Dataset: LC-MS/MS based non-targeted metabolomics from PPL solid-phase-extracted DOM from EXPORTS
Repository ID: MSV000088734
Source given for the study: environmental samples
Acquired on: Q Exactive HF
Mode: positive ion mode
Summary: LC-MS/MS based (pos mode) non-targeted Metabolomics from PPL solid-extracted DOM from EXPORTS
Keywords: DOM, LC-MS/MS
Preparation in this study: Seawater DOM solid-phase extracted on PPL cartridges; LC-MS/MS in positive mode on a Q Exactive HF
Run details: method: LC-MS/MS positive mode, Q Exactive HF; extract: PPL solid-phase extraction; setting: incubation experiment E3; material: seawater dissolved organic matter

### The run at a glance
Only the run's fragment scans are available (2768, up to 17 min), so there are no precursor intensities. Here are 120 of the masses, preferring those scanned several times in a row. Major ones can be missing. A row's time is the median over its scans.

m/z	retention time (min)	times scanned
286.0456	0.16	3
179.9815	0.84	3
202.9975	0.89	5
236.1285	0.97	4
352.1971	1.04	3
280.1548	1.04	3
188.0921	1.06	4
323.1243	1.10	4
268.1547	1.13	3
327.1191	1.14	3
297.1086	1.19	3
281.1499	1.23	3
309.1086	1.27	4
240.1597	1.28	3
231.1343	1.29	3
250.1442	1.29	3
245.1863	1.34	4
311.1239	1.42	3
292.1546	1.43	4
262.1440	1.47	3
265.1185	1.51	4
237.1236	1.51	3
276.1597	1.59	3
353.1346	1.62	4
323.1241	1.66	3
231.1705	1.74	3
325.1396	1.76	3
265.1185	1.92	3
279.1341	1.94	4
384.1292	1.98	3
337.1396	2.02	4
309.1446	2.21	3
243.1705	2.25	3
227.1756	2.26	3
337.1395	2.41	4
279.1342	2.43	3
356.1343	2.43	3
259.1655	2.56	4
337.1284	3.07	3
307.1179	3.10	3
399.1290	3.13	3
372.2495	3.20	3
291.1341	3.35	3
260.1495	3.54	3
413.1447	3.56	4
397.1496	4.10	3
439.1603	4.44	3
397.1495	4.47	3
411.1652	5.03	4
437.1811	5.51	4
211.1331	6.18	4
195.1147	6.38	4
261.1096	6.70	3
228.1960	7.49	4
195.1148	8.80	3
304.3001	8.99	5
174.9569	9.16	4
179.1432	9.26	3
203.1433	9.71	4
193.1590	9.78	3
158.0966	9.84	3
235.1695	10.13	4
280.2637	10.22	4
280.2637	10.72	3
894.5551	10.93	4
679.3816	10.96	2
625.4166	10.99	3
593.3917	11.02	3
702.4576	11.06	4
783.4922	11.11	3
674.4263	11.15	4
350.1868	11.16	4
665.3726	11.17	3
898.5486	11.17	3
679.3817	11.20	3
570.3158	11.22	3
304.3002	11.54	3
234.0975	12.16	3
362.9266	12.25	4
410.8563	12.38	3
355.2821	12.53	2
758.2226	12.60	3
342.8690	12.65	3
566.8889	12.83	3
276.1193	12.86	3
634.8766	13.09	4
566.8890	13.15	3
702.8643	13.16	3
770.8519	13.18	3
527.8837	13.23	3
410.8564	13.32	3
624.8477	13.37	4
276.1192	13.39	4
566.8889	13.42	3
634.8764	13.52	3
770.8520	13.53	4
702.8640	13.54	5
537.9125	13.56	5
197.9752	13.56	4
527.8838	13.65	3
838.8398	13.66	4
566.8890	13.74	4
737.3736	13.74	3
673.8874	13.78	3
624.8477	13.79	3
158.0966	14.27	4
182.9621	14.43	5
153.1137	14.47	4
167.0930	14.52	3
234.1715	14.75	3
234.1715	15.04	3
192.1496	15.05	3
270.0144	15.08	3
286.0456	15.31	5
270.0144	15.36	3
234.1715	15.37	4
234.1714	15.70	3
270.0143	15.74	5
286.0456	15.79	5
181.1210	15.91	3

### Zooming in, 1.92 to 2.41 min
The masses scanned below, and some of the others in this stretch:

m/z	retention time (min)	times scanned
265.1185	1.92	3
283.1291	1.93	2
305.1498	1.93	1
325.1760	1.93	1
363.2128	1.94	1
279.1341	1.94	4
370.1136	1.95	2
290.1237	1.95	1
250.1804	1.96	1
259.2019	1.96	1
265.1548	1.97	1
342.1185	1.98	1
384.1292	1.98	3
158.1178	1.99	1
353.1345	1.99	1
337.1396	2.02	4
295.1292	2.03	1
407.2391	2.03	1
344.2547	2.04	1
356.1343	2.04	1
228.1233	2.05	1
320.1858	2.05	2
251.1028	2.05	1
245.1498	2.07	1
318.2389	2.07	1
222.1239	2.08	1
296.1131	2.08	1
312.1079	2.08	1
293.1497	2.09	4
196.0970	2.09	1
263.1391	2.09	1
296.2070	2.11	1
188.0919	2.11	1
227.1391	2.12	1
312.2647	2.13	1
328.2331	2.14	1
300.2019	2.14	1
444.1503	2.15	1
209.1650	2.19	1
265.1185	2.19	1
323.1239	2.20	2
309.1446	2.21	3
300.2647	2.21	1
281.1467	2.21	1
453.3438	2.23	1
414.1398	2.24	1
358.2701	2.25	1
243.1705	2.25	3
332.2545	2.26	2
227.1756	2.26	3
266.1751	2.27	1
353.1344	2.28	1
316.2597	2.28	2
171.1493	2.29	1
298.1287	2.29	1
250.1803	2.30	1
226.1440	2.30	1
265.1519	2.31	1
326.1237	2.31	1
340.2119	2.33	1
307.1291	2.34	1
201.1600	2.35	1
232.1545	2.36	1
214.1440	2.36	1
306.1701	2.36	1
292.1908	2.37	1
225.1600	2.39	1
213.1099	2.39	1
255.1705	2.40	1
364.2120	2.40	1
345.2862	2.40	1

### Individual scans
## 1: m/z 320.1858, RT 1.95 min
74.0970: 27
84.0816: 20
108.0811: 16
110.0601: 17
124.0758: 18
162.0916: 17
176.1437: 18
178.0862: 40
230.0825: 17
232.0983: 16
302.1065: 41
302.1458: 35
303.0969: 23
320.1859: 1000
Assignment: Tentative composition C18H26NO4+. Confidence 0.50.
Peaks:
320.1859 = C18H26NO4+ (precursor)
232.0983 = C13H14NO3+ (C5H12O lost)
178.0862 = C10H12NO2+
176.1437 = C12H18N+
162.0916 = C10H12NO+
124.0758 = C7H10NO+
110.0601 = C6H8NO+
108.0811 = C7H10N+
84.0816 = C5H10N+
74.0970 = C4H12N+

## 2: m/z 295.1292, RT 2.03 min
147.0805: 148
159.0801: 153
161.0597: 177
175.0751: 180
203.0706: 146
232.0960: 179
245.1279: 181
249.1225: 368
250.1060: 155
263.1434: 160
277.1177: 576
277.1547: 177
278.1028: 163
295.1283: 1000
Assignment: Tentative composition C14H19N2O5+. Confidence 0.90.
Peaks:
295.1283 = C14H19N2O5+ (precursor)
278.1028 = C14H16NO5+ (NH3 lost)
203.0706 = C12H11O3+ (C2H8N2O2 lost)
175.0751 = C11H11O2+
161.0597 = C10H9O2+
159.0801 = C11H11O+
147.0805 = C10H11O+

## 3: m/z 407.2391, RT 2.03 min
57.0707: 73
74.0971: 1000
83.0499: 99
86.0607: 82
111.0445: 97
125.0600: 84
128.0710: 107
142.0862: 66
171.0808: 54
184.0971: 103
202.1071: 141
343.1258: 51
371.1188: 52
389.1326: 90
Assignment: Fragments with one fitting formula: 128.0710 C6H10NO2+, 125.0600 C7H9O2+, 111.0445 C6H7O2+, 86.0607 C4H8NO+, 74.0971 C4H12N+. Tentative formulas, best first: C18H35N2O8+, score 0.21. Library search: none.

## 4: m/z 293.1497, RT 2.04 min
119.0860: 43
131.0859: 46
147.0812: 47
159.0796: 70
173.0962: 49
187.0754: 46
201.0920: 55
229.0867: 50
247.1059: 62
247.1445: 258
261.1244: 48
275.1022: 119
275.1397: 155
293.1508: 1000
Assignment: C15H21N2O4+; most likely C15H20N2O4 as [M+H]+. No structure assigned. Confidence 0.80.
Peaks:
293.1508 = C15H21N2O4+ (precursor)
275.1397 = C15H19N2O3+ (H2O lost)
261.1244 = C14H17N2O3+ (CH4O lost)
247.1445 = C14H19N2O2+ (CH2O2 lost)
229.0867 = C14H13O3+
201.0920 = C13H13O2+ (C2H8N2O2 lost)
187.0754 = C12H11O2+
173.0962 = C12H13O+
147.0812 = C10H11O+
131.0859 = C10H11+
119.0860 = C9H11+

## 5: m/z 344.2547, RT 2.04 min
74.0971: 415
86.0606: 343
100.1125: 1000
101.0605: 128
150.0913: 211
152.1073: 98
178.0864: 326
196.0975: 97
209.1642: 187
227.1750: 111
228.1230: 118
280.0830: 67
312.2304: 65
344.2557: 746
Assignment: C17H34N3O4+; most likely C17H33N3O4 as [M+H]+. No structure assigned. Confidence 0.86.
Peaks:
344.2557 = C17H34N3O4+ (precursor)
228.1230 = C11H18NO4+
178.0864 = C10H12NO2+
152.1073 = C9H14NO+
150.0913 = C9H12NO+
101.0605 = C5H9O2+
100.1125 = C6H14N+
86.0606 = C4H8NO+
74.0971 = C4H12N+

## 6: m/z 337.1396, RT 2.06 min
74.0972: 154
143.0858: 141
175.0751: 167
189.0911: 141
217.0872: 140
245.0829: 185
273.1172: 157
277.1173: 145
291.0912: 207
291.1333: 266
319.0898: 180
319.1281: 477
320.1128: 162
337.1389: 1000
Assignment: Tentative composition C16H21N2O6+. Confidence 0.85.
Peaks:
337.1389 = C16H21N2O6+ (precursor)
217.0872 = C13H13O3+
189.0911 = C12H13O2+
175.0751 = C11H11O2+
143.0858 = C11H11+
74.0972 = C4H12N+

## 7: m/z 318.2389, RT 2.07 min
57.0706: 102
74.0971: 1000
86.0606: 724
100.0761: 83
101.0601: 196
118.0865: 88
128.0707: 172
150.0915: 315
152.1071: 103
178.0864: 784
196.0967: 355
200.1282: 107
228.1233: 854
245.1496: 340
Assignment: Tentative composition C15H32N3O4+. Confidence 0.54.
Peaks:
245.1496 = C11H21N2O4+ (C4H11N lost)
200.1282 = C10H18NO3+
152.1071 = C9H14NO+
150.0915 = C9H12NO+
128.0707 = C6H10NO2+
118.0865 = C5H12NO2+
101.0601 = C5H9O2+
100.0761 = C5H10NO+
86.0606 = C4H8NO+
74.0971 = C4H12N+
57.0706 = C4H9+

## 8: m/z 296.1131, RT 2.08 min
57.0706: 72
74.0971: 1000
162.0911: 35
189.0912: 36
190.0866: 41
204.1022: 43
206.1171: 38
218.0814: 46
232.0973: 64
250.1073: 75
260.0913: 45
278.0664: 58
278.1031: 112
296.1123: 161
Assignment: C14H18NO6+; most likely C14H17NO6 as [M+H]+. No structure assigned. Confidence 0.74.
Peaks:
296.1123 = C14H18NO6+ (precursor)
278.1031 = C14H16NO5+ (H2O lost)
250.1073 = C13H16NO4+ (CH2O2 lost)
232.0973 = C13H14NO3+ (CH2O2 + H2O lost)
218.0814 = C12H12NO3+ (C2H6O3 lost)
204.1022 = C12H14NO2+ (C2H4O4 lost)
190.0866 = C11H12NO2+
74.0971 = C4H12N+
57.0706 = C4H9+
Structure candidates for C14H17NO6 [M+H]+, most likely first:
O=C(O)CCC(C(=O)O)N1C(=O)C2C3CCC(C3)C2C1=O (0.10)
something else (0.90)

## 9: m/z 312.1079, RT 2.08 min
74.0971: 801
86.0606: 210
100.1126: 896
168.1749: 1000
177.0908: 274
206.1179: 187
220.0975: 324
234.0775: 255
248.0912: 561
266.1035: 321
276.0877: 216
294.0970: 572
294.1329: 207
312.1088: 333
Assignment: The ion is C14H18NO7+. Confidence 0.93.
Peaks:
312.1088 = C14H18NO7+ (precursor)
276.0877 = C14H14NO5+ (2 H2O lost)
266.1035 = C13H16NO5+ (CH2O2 lost)
234.0775 = C12H12NO4+ (C2H6O3 lost)
220.0975 = C12H14NO3+ (C2H4O4 lost)
206.1179 = C12H16NO2+
177.0908 = C11H13O2+
100.1126 = C6H14N+
86.0606 = C4H8NO+
74.0971 = C4H12N+

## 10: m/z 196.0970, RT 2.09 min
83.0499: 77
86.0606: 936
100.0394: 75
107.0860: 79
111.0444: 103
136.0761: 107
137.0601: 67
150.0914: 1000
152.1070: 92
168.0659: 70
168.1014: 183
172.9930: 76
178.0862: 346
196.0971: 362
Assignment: The ion is C10H14NO3+. Confidence 1.00.
Peaks:
196.0971 = C10H14NO3+ (precursor)
178.0862 = C10H12NO2+ (H2O lost)
168.0659 = C8H10NO3+ (C2H4 lost)
152.1070 = C9H14NO+ (CO2 lost)
150.0914 = C9H12NO+ (CH2O2 lost)
137.0601 = C8H9O2+ (C2H5NO lost)
136.0761 = C8H10NO+ (C2H4O2 lost)
111.0444 = C6H7O2+ (C4H7NO lost)
107.0860 = C8H11+ (C2H3NO3 lost)
100.0394 = C4H6NO2+ (C6H8O lost)
86.0606 = C4H8NO+
83.0499 = C5H7O+

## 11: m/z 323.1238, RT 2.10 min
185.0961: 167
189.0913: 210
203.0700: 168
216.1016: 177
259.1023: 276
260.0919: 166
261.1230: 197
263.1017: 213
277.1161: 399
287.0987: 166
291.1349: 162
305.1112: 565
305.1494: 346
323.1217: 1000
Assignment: No formula scored well. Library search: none.

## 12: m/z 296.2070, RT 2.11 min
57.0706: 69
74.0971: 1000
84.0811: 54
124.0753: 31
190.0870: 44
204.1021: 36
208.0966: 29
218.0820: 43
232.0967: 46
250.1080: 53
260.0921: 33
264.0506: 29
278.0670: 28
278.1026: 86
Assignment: Fragments with one fitting formula: 84.0811 C5H10N+, 74.0971 C4H12N+. Tentative formulas, best first: C13H30NO6+, score 0.11. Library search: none.

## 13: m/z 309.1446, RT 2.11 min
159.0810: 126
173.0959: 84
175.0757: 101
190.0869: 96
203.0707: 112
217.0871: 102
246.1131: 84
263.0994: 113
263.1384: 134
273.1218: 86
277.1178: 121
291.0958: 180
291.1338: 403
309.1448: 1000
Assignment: C15H21N2O5+; most likely C15H20N2O5 as [M+H]+. No structure assigned. Confidence 0.79.
Peaks:
309.1448 = C15H21N2O5+ (precursor)
246.1131 = C14H16NO3+ (CH5NO2 lost)
217.0871 = C13H13O3+ (C2H8N2O2 lost)
203.0707 = C12H11O3+
190.0869 = C11H12NO2+
175.0757 = C11H11O2+
173.0959 = C12H13O+
159.0810 = C11H11O+

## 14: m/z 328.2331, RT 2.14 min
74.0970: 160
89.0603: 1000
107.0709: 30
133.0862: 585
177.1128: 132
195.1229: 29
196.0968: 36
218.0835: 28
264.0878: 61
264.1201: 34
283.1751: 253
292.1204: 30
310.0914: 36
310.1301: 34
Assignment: C14H34NO7+; most likely C14H30O7 as [M+NH4]+. No structure assigned. Confidence 0.90. Likely class: Organooxygen compounds.
Peaks:
283.1751 = C12H27O7+ (C2H7N lost)
177.1128 = C8H17O4+
133.0862 = C6H13O3+
89.0603 = C4H9O2+
Structure candidates for C14H30O7 [M+NH4]+, most likely first:
CCOCCOCCOCCOCCOCCOCCO (0.48)
CCC(O)COCCOCCOCCOCCOCCO (0.03)
something else (0.49)

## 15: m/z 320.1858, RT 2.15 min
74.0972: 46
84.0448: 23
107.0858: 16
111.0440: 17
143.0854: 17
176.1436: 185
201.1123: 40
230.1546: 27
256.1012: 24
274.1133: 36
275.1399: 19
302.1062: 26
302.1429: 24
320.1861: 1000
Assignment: Tentative composition C18H26NO4+. Confidence 0.69.
Peaks:
320.1861 = C18H26NO4+ (precursor)
230.1546 = C15H20NO+ (C3H6O3 lost)
201.1123 = C10H17O4+
176.1436 = C12H18N+
143.0854 = C11H11+
111.0440 = C6H7O2+
107.0858 = C8H11+
84.0448 = C4H6NO+
74.0972 = C4H12N+

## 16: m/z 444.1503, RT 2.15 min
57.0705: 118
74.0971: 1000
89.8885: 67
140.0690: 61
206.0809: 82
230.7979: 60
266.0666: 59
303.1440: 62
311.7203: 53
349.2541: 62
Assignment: Fragments with one fitting formula: 74.0971 C4H12N+, 57.0705 C4H9+. No formula scored well. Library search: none.

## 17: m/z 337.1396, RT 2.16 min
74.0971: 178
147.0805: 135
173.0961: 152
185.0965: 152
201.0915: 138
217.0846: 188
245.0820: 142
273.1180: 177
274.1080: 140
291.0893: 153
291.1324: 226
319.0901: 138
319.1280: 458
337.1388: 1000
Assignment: Tentative composition C16H21N2O6+. This scan alone may not settle the call. Confidence 0.82.
Peaks:
337.1388 = C16H21N2O6+ (precursor)
274.1080 = C15H16NO4+ (CH5NO2 lost)
245.0820 = C14H13O4+ (C2H8N2O2 lost)
201.0915 = C13H13O2+
185.0965 = C13H13O+
173.0961 = C12H13O+
147.0805 = C10H11O+
74.0971 = C4H12N+

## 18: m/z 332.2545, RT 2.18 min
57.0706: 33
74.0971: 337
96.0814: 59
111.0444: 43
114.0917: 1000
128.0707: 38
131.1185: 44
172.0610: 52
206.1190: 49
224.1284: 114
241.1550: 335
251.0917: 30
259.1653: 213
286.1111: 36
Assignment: Tentative composition C16H34N3O4+. Confidence 0.57.
Peaks:
259.1653 = C12H23N2O4+ (C4H11N lost)
172.0610 = C7H10NO4+
131.1185 = C6H15N2O+
114.0917 = C6H12NO+
111.0444 = C6H7O2+
96.0814 = C6H10N+
74.0971 = C4H12N+

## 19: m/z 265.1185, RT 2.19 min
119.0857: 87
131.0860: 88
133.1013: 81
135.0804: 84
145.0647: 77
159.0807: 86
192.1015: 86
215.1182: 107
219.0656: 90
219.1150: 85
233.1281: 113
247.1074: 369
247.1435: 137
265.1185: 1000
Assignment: The ion is C13H17N2O4+. Confidence 0.98.
Peaks:
265.1185 = C13H17N2O4+ (precursor)
219.0656 = C12H11O4+ (CH6N2 lost)
159.0807 = C11H11O+
145.0647 = C10H9O+
135.0804 = C9H11O+
133.1013 = C10H13+
131.0860 = C10H11+
119.0857 = C9H11+

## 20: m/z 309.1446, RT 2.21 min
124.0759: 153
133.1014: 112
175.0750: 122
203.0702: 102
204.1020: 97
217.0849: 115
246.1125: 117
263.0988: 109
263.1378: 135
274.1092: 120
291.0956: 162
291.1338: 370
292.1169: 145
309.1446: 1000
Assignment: Tentative composition C15H21N2O5+. Confidence 0.79.
Peaks:
309.1446 = C15H21N2O5+ (precursor)
274.1092 = C15H16NO4+ (H2O + NH3 lost)
246.1125 = C14H16NO3+ (CH5NO2 lost)
204.1020 = C12H14NO2+
203.0702 = C12H11O3+
175.0750 = C11H11O2+
133.1014 = C10H13+
124.0759 = C7H10NO+

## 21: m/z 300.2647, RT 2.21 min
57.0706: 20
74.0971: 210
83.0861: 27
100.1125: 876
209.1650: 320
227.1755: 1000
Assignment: Tentative formulas, best first: C16H34N3O2+, score 0.79. Top candidate: [M+H]+ of C16H33N3O2. If C16H34N3O2+: fragment formulas: 227.1755 C12H23N2O2+, 100.1125 C6H14N+, 74.0971 C4H12N+. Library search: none.

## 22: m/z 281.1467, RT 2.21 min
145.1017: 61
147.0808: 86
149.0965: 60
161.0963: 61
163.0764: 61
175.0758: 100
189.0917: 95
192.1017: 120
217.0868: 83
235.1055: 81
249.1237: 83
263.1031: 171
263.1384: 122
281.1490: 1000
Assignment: C12H22N2NaO4+; most likely C12H22N2O4 as [M+Na]+. No structure assigned. This scan alone may not settle the call. Confidence 0.72.
Peaks:
281.1490 = C12H22N2NaO4+ (precursor)
263.1384 = C12H20N2NaO3+ (H2O lost)
235.1055 = C10H16N2NaO3+ (C2H6O lost)
192.1017 = C11H14NO2+
189.0917 = C12H13O2+
175.0758 = C11H11O2+
163.0764 = C10H11O2+
161.0963 = C11H13O+
149.0965 = C10H13O+
147.0808 = C10H11O+
145.1017 = C11H13+

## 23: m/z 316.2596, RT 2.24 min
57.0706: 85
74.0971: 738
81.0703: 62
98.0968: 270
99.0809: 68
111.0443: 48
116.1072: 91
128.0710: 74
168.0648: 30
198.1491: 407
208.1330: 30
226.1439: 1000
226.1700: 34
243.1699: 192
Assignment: Fragments with one fitting formula: 128.0710 C6H10NO2+, 116.1072 C6H14NO+, 99.0809 C6H11O+, 98.0968 C6H12N+, 81.0703 C6H9+, 74.0971 C4H12N+. Tentative formulas, best first: C16H34N3O3+, score 0.38. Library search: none.

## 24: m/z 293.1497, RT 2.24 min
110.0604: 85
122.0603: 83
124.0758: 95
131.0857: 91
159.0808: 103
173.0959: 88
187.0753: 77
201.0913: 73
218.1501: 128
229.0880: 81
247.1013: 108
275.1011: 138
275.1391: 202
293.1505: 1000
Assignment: C15H21N2O4+; most likely C15H20N2O4 as [M+H]+. No structure assigned. Confidence 0.78.
Peaks:
293.1505 = C15H21N2O4+ (precursor)
275.1391 = C15H19N2O3+ (H2O lost)
201.0913 = C13H13O2+ (C2H8N2O2 lost)
187.0753 = C12H11O2+
173.0959 = C12H13O+
159.0808 = C11H11O+
131.0857 = C10H11+
124.0758 = C7H10NO+
122.0603 = C7H8NO+
110.0604 = C6H8NO+

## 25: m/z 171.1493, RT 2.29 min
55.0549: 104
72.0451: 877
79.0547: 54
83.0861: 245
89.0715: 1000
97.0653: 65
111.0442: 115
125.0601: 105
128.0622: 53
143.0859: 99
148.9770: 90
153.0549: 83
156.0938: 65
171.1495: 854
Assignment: [M+H]+ of C9H18N2O; best candidate, uncertain: 3-Cyclohexyl-1,1-dimethylurea, CN(C)C(=O)NC1CCCCC1. Confidence 0.63.
Peaks:
171.1495 = C9H19N2O+ (precursor)
97.0653 = C6H9O+ (C3H10N2 lost)
89.0715 = C3H9N2O+ (C6H10 lost)
83.0861 = C6H11+ (C3H8N2O lost)
79.0547 = C6H7+
72.0451 = C3H6NO+ (C6H13N lost)
55.0549 = C4H7+
Structure candidates for C9H18N2O [M+H]+, most likely first:
3-Cyclohexyl-1,1-dimethylurea, CN(C)C(=O)NC1CCCCC1 (0.63)
something else (0.37)

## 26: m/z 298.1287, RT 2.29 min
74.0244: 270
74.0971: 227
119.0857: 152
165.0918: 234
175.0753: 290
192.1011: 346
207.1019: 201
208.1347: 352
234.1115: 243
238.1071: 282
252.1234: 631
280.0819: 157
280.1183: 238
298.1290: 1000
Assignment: C14H20NO6+; most likely C14H19NO6 as [M+H]+. No structure assigned. Confidence 0.94.
Peaks:
298.1290 = C14H20NO6+ (precursor)
280.1183 = C14H18NO5+ (H2O lost)
252.1234 = C13H18NO4+ (CH2O2 lost)
208.1347 = C12H18NO2+ (C2H2O4 lost)
207.1019 = C12H15O3+ (C2H5NO3 lost)
175.0753 = C11H11O2+
165.0918 = C10H13O2+
119.0857 = C9H11+
74.0971 = C4H12N+
74.0244 = C2H4NO2+

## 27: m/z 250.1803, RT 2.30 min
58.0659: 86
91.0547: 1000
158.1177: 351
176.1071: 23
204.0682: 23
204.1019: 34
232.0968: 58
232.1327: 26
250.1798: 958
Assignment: C15H24NO2+; most likely C15H24NO2 as [M]+. No structure assigned. Confidence 0.88.
Peaks:
250.1798 = C15H24NO2+ (precursor)
158.1177 = C8H16NO2+ (C7H8 lost)
91.0547 = C7H7+
58.0659 = C3H8N+
Structure candidates, most likely first:
C[N+](C)(CCCCCC(=O)O)Cc1ccccc1 as [M]+ (in silico) (0.21)
8-(benzylamino)octanoic acid, O=C(O)CCCCCCCNCc1ccccc1 as [M+H]+ (0.03)
something else (0.76)

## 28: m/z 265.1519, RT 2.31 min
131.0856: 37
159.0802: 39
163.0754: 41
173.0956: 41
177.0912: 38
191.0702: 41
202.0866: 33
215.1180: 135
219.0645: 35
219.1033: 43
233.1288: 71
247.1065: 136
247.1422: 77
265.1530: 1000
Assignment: Tentative composition C12H22N2NaO3+. Another ion of the same compound would help confirm this. Confidence 0.85.
Peaks:
265.1530 = C12H22N2NaO3+ (precursor)
247.1422 = C12H20N2NaO2+ (H2O lost)
177.0912 = C11H13O2+
163.0754 = C10H11O2+
159.0802 = C11H11O+
131.0856 = C10H11+

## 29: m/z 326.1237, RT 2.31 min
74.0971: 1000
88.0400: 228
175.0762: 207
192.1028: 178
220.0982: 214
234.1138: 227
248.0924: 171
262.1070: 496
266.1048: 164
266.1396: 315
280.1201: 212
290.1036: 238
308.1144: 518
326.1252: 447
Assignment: C15H20NO7+; most likely C15H19NO7 as [M+H]+. No structure assigned. Confidence 0.86.
Peaks:
326.1252 = C15H20NO7+ (precursor)
308.1144 = C15H18NO6+ (H2O lost)
290.1036 = C15H16NO5+ (2 H2O lost)
248.0924 = C13H14NO4+ (C2H6O3 lost)
234.1138 = C13H16NO3+ (C2H4O4 lost)
220.0982 = C12H14NO3+
192.1028 = C11H14NO2+
175.0762 = C11H11O2+
88.0400 = C3H6NO2+
74.0971 = C4H12N+

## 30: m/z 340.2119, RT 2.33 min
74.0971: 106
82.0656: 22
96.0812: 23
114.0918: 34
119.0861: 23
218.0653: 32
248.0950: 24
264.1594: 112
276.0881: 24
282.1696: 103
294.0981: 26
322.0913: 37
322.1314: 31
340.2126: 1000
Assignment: Tentative composition C18H30NO5+. Confidence 0.76.
Peaks:
340.2126 = C18H30NO5+ (precursor)
264.1594 = C15H22NO3+ (C3H8O2 lost)
119.0861 = C9H11+
114.0918 = C6H12NO+
96.0812 = C6H10N+
82.0656 = C5H8N+
74.0971 = C4H12N+

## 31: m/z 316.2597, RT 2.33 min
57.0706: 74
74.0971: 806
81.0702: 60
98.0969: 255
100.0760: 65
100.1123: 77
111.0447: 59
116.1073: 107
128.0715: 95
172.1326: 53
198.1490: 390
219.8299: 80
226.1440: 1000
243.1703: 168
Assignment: Tentative composition C16H34N3O3+. Another ion of the same compound would help confirm this. Confidence 0.66.
Peaks:
243.1703 = C12H23N2O3+ (C4H11N lost)
198.1490 = C11H20NO2+
128.0715 = C6H10NO2+
116.1073 = C6H14NO+
111.0447 = C6H7O2+
100.1123 = C6H14N+
100.0760 = C5H10NO+
98.0969 = C6H12N+
81.0702 = C6H9+
74.0971 = C4H12N+
57.0706 = C4H9+

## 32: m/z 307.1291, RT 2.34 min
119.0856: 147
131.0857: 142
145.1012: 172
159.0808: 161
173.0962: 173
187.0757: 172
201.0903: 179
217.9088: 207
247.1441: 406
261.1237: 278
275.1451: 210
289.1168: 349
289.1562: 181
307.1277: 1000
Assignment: Precursor loses CH2O2 to 261.1237. Fragments with one fitting formula: 173.0962 C12H13O+, 145.1012 C11H13+, 131.0857 C10H11+, 119.0856 C9H11+. No formula scored well. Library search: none.

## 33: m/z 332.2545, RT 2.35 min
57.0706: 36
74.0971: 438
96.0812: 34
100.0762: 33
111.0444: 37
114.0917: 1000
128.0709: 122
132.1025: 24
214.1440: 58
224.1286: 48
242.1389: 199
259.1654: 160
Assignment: Tentative composition C16H34N3O4+. Confidence 0.61.
Peaks:
259.1654 = C12H23N2O4+ (C4H11N lost)
214.1440 = C11H20NO3+
128.0709 = C6H10NO2+
114.0917 = C6H12NO+
74.0971 = C4H12N+

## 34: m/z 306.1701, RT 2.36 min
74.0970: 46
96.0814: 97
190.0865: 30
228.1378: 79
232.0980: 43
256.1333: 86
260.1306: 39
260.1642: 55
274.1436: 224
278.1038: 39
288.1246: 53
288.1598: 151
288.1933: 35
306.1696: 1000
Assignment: The ion is C17H24NO4+. Confidence 0.98.
Peaks:
306.1696 = C17H24NO4+ (precursor)
288.1598 = C17H22NO3+ (H2O lost)
256.1333 = C16H18NO2+
232.0980 = C13H14NO3+ (C4H10O lost)
190.0865 = C11H12NO2+
96.0814 = C6H10N+
74.0970 = C4H12N+
Structure candidates for C17H23NO4 [M+H]+, most likely first:
COC1CC=C2CCN3CCCC4(O)COC(=O)C=C4C23C1 (0.15)
COC1CC=C2CCN3CCCC4(CO)OC(=O)C=C4C23C1 (0.04)
something else (0.81)

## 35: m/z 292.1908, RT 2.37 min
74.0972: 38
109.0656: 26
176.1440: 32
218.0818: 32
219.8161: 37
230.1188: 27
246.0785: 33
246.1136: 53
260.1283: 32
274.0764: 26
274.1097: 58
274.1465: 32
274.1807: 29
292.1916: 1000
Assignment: Tentative composition C17H26NO3+.

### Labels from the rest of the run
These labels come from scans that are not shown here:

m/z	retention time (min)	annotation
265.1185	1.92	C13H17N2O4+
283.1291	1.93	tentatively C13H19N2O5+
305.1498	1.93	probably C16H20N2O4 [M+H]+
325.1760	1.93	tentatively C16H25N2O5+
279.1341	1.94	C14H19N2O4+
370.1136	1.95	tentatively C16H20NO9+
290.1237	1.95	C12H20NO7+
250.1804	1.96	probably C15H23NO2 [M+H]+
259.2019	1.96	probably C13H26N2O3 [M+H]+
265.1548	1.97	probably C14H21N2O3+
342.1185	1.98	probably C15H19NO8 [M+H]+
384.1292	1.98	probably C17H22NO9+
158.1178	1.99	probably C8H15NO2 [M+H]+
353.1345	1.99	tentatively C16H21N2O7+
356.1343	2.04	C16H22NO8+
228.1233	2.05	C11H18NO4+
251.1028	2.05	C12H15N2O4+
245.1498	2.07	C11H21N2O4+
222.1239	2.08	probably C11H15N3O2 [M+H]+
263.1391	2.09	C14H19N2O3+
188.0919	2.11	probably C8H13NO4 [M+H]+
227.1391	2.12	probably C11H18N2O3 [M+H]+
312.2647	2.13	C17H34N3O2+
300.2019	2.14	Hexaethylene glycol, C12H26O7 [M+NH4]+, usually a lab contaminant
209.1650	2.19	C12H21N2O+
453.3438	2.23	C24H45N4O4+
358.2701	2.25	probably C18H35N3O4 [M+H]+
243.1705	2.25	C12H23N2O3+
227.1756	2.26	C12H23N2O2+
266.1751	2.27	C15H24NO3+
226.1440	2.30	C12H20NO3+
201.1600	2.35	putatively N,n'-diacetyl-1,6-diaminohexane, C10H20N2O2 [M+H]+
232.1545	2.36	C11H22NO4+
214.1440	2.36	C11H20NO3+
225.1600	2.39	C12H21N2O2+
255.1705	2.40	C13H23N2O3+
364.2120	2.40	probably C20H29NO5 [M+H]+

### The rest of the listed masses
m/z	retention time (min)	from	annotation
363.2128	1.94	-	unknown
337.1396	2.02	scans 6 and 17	tentatively C16H21N2O6+
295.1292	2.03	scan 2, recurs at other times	tentatively C14H19N2O5+ (perhaps background, or a peak's tail)
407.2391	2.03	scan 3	unknown
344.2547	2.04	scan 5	probably C17H33N3O4 [M+H]+
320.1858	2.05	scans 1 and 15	tentatively C18H26NO4+
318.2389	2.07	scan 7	tentatively C15H32N3O4+
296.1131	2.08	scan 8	probably C14H17NO6 [M+H]+
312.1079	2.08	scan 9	C14H18NO7+
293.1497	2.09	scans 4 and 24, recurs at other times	probably C15H20N2O4 [M+H]+ (perhaps background, or a peak's tail)
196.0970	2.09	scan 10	C10H14NO3+
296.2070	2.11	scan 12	unknown
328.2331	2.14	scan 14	probably C14H30O7 [M+NH4]+, in a PEG-type series, so probably a contaminant
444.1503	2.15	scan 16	unknown
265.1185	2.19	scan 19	C13H17N2O4+
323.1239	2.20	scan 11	unknown
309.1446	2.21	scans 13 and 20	probably C15H20N2O5 [M+H]+
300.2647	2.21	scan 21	unknown
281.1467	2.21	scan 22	probably C12H22N2O4 [M+Na]+
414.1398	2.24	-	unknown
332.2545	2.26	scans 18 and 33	tentatively C16H34N3O4+
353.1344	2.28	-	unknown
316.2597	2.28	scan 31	tentatively C16H34N3O3+
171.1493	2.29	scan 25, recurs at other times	tentatively 3-Cyclohexyl-1,1-dimethylurea, C9H18N2O [M+H]+ (perhaps background, or a peak's tail)
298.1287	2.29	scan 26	probably C14H19NO6 [M+H]+
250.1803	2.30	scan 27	probably C15H24NO2 [M]+
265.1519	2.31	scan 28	tentatively C12H22N2NaO3+
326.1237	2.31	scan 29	probably C15H19NO7 [M+H]+
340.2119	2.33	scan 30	tentatively C18H30NO5+
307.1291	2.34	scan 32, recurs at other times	unknown (perhaps background, or a peak's tail)
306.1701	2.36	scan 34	C17H24NO4+
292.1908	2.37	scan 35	tentatively C17H26NO3+
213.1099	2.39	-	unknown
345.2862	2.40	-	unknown